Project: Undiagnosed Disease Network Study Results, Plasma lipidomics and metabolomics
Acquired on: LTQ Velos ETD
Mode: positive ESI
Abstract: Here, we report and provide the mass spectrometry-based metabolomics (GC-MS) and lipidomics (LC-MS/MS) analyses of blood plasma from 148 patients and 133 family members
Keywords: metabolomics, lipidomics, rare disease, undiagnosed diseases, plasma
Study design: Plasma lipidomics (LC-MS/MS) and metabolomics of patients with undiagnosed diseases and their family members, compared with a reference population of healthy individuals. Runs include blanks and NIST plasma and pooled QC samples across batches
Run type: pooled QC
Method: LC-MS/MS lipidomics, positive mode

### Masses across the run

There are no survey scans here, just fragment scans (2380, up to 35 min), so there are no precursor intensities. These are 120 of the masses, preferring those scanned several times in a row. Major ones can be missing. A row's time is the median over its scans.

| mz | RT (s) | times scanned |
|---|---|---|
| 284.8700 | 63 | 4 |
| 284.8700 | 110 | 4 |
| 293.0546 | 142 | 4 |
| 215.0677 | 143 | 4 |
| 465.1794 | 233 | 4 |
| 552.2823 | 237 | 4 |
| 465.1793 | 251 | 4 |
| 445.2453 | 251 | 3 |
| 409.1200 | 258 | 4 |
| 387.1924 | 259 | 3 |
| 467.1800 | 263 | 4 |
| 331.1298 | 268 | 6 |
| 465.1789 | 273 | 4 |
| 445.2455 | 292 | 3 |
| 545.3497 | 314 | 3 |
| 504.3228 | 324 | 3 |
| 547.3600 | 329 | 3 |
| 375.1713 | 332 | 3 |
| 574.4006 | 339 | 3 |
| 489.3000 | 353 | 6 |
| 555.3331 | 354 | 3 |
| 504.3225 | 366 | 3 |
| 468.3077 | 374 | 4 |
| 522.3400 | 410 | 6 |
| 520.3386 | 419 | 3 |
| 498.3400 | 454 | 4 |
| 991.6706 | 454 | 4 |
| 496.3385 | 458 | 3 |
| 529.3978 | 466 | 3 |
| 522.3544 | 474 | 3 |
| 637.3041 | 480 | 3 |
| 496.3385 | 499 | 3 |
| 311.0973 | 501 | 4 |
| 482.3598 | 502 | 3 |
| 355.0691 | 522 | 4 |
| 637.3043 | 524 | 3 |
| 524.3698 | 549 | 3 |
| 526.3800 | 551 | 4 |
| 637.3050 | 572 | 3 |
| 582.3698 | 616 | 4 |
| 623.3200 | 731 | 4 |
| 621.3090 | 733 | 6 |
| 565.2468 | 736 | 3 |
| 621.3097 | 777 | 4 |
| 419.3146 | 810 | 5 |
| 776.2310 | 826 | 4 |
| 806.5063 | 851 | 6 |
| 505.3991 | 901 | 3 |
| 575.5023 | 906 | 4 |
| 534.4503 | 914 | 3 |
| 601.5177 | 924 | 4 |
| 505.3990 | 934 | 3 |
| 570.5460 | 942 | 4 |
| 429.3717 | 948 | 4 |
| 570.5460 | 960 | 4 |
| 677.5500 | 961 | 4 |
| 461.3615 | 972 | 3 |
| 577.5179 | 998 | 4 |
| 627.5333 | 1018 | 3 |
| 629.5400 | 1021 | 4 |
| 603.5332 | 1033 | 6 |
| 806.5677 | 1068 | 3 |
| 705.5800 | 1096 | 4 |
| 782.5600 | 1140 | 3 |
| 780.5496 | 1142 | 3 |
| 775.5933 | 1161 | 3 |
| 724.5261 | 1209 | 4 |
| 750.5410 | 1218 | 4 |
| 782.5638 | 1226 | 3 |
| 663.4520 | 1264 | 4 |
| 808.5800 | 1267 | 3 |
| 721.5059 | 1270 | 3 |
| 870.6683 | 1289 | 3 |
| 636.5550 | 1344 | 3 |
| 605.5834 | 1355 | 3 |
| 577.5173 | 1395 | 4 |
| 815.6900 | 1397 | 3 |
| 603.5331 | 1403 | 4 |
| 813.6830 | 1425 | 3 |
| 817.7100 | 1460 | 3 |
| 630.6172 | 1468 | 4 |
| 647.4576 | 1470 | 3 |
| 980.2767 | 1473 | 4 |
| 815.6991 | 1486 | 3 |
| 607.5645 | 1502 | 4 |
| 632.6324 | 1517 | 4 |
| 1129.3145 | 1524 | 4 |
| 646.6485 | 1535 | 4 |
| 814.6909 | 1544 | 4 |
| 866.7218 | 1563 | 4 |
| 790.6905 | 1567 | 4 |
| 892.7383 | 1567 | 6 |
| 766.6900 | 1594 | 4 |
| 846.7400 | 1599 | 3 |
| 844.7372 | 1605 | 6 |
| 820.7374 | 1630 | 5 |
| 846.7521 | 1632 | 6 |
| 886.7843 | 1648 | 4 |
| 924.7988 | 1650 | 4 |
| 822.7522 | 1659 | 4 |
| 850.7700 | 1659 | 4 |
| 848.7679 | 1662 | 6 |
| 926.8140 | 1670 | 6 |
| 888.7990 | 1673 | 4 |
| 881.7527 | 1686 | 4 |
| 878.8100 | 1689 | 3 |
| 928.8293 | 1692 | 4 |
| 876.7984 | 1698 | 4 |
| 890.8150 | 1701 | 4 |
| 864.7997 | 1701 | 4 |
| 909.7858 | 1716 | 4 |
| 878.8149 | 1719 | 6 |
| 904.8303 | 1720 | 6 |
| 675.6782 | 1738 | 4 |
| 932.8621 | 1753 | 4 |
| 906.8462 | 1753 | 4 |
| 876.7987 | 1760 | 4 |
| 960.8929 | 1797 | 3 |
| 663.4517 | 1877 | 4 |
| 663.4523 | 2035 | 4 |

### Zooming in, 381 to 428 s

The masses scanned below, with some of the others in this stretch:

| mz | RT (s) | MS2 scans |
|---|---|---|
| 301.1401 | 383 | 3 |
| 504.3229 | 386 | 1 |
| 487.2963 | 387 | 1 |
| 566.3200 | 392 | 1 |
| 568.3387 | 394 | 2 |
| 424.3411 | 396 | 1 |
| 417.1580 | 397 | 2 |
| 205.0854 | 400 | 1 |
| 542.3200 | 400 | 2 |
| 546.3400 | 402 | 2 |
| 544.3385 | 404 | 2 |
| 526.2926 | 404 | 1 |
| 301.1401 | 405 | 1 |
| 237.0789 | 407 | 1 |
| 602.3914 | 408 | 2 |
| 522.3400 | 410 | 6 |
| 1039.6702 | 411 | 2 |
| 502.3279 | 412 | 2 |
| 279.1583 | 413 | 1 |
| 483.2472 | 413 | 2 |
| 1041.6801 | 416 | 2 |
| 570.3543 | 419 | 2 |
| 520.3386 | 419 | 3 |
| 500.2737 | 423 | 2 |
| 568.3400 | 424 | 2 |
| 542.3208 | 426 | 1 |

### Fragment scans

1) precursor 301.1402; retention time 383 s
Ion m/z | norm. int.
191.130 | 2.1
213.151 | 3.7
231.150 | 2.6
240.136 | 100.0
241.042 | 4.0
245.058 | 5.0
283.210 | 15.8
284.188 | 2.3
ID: Likely formula C16H22O4 ([M+Na]+, ion C16H22NaO4+). This ion alone may not settle the call. (p = 0.76).
Fragment ions:
  m/z 240.136 C13H20O4+•

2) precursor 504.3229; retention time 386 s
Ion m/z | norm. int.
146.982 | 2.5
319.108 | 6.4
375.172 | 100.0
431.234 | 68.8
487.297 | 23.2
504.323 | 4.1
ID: Tentative composition C29H47NO4P+. (p = 0.59).
Fragment ions:
  m/z 504.323 C29H47NO4P+ (precursor)
  m/z 487.297 C29H44O4P+ (NH3 lost)
  m/z 431.234 C25H36O4P+ (C4H11N lost)
  m/z 375.172 C21H28O4P+ (C8H19N lost)
  m/z 319.108 C17H20O4P+ (C12H27N lost)
Chance of each structure for C29H43O4P [M+NH4]+:
  CC(C)(C)c1cc2c(c(C(C)(C)C)c1)OP(=O)(O)Oc1c(cc(C(C)(C)C)cc1C(C)(C)C)C2: 0.47
  none of these: 0.53

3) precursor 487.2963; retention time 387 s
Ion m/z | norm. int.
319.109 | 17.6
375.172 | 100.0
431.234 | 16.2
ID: Tentatively CC(C)(C)c1cc2c(c(C(C)(C)C)c1)OP(=O)(O)Oc1c(cc(C(C)(C)C)cc1C(C)(C)C)C2 (C29H43O4P, [M+H]+). (p = 0.53).
Fragment ions:
  m/z 431.234 C25H36O4P+ (C4H8 lost)
  m/z 375.172 C21H28O4P+ (C8H16 lost)
  m/z 319.109 C17H20O4P+ (C12H24 lost)
Chance of each structure for C29H43O4P [M+H]+:
  CC(C)(C)c1cc2c(c(C(C)(C)C)c1)OP(=O)(O)Oc1c(cc(C(C)(C)C)cc1C(C)(C)C)C2: 0.53
  CC(C)(C)c1ccc2c(C(C)(C)C)c1Cc1c(C(C)(C)C)ccc(c1C(C)(C)C)OP(=O)(O)O2: 0.04
  COP1(=O)Oc2c(cc(C(C)(C)C)cc2C(C)(C)C)-c2cc(C(C)(C)C)cc(C(C)(C)C)c2O1: 0.04
  CC(C)(C)c1cc2c(c(C(C)(C)C)c1)Cc1c(cc(C(C)(C)C)cc1C(C)(C)C)OP(=O)(O)O2: 0.04
  none of these: 0.35

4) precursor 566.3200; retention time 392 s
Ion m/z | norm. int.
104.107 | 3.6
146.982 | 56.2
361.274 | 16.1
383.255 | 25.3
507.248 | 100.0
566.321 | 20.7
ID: Probably LPC 20:4, C28H50NO7P, as [M+Na]+. (p = 0.85).
Fragment ions:
  m/z 566.321 C28H50NNaO7P+ (precursor)
  m/z 507.248 C25H41NaO7P+ (C3H9N lost)
  m/z 361.274 C23H37O3+
  m/z 146.982 C2H5NaO4P+

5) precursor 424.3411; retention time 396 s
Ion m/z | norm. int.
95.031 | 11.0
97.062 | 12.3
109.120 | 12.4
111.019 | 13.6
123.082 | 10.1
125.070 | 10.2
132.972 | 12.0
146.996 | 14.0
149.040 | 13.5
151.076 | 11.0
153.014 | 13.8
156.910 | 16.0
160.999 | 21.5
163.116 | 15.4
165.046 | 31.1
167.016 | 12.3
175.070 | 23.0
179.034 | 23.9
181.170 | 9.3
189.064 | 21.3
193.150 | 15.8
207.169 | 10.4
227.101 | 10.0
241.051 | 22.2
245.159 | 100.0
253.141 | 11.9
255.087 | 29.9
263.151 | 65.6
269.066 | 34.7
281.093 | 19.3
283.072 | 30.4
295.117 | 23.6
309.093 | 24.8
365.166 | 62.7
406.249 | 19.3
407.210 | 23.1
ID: Tentative composition C25H46NO4+.

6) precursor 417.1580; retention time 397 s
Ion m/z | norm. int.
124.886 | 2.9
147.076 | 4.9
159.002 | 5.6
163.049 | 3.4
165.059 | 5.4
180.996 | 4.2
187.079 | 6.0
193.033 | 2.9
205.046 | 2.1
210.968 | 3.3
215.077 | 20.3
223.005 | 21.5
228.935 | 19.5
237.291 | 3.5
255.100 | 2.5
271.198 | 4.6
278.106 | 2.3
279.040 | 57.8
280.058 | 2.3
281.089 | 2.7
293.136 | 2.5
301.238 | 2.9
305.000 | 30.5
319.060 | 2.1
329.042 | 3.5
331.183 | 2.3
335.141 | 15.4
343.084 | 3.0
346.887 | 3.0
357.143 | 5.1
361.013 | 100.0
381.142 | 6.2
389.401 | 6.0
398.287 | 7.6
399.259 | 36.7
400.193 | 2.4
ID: Tentative composition C19H31O6P2+. A better scan would help confirm this. Much of the strong signal is not assigned to this ion.

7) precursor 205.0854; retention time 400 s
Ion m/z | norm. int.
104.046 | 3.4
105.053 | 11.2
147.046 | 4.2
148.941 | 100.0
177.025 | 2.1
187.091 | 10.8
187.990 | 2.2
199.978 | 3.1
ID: The ion is C12H13O3+. A better scan would help confirm this. Much of the strong signal is not assigned to this ion.

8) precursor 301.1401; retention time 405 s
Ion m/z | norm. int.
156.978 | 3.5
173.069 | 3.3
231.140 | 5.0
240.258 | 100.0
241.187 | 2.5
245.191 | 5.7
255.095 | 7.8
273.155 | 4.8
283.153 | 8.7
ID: The ion is C16H22NaO4+. This ion alone may not settle the call.

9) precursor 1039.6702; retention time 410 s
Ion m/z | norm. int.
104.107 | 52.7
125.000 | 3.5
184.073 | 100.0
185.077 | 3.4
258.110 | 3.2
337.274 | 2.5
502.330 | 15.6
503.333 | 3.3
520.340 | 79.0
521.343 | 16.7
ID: Tentative composition C52H101N2O14P2+. (p = 0.84).
Fragment ions:
  m/z 184.073 C5H15NO4P+
  m/z 104.107 C5H14NO+

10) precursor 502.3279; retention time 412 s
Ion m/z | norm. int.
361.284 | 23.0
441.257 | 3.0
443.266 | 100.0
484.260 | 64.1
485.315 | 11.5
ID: Tentative composition C26H49NO6P+. A better scan would help confirm this.

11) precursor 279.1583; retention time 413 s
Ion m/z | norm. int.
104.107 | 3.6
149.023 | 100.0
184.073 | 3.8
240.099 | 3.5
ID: Tentatively Dibutyl phthalate, CCCCOC(=O)c1ccccc1C(=O)OCCCC or a related isomer (C16H22O4, [M+H]+). (p = 0.51). Likely class: Benzene and substituted derivatives.
Fragment ions:
  m/z 149.023 C8H5O3+ (C8H18O lost)

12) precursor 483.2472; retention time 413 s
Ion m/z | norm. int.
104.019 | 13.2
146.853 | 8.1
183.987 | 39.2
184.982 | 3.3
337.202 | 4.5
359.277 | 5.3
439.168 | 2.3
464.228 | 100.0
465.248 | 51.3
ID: Tentative composition C23H41NaO7P+. This ion alone may not settle the call.

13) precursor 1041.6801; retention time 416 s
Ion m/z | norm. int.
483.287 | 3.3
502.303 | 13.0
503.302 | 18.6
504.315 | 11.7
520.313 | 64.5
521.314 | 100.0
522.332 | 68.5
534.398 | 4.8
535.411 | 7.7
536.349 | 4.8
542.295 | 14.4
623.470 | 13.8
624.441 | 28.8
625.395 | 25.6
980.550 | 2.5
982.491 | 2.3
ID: Tentative composition C52H101N2O14P2+. What was isolated is the M+2 isotope of that ion.

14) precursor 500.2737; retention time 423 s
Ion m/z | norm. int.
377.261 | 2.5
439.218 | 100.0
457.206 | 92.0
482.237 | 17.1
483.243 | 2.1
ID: The ion is C23H44NNaO7P+. A better scan would help confirm this.

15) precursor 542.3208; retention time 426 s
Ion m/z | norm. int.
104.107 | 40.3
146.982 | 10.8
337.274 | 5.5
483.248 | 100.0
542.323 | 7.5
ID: Likely formula C26H50NO7P ([M+Na]+, ion C26H50NNaO7P+). (p = 0.97).
Fragment ions:
  m/z 542.323 C26H50NNaO7P+ (precursor)
  m/z 483.248 C23H41NaO7P+ (C3H9N lost)
  m/z 337.274 C21H37O3+
  m/z 146.982 C2H5NaO4P+
  m/z 104.107 C5H14NO+

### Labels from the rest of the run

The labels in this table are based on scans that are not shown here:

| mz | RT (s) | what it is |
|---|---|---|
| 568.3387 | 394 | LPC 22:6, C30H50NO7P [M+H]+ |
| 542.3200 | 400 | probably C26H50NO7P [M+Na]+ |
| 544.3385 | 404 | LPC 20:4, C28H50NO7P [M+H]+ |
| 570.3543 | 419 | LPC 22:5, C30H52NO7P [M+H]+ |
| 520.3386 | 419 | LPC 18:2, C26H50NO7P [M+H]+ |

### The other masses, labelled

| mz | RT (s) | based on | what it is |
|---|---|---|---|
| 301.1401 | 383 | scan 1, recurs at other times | probably C16H22O4 [M+Na]+ (perhaps background, or a peak's tail) |
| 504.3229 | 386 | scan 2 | tentatively C29H47NO4P+ |
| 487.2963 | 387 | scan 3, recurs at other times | tentatively CC(C)(C)c1cc2c(c(C(C)(C)C)c1)OP(=O)(O)Oc1c(cc(C(C)(C)C)cc1C(C)(C)C)C2, C29H43O4P [M+H]+, usually a lab contaminant (perhaps background, or a peak's tail) |
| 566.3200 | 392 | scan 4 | likely LPC 20:4, C28H50NO7P [M+Na]+ |
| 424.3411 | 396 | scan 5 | tentatively C25H46NO4+ |
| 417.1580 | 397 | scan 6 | tentatively C19H31O6P2+ (the spectrum may be mixed) |
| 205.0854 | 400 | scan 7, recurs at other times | probably C12H13O3+ (the spectrum may be mixed) (perhaps background, or a peak's tail) |
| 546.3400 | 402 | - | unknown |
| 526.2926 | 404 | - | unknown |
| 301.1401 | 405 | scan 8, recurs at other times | probably C16H22NaO4+ (perhaps background, or a peak's tail) |
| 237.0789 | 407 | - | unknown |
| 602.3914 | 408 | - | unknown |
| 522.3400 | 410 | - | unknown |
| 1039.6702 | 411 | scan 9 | tentatively C52H101N2O14P2+ |
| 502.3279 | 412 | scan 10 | tentatively C26H49NO6P+ |
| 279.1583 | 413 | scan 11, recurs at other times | tentatively Dibutyl phthalate or an isomer, C16H22O4 [M+H]+, usually a lab contaminant (perhaps background, or a peak's tail) |
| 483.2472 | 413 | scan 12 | tentatively C23H41NaO7P+ |
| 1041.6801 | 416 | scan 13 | perhaps an isotope peak of C52H101N2O14P2+ |
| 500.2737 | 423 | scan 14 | probably C23H44NNaO7P+ |
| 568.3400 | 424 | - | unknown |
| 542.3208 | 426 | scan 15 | probably C26H50NO7P [M+Na]+ |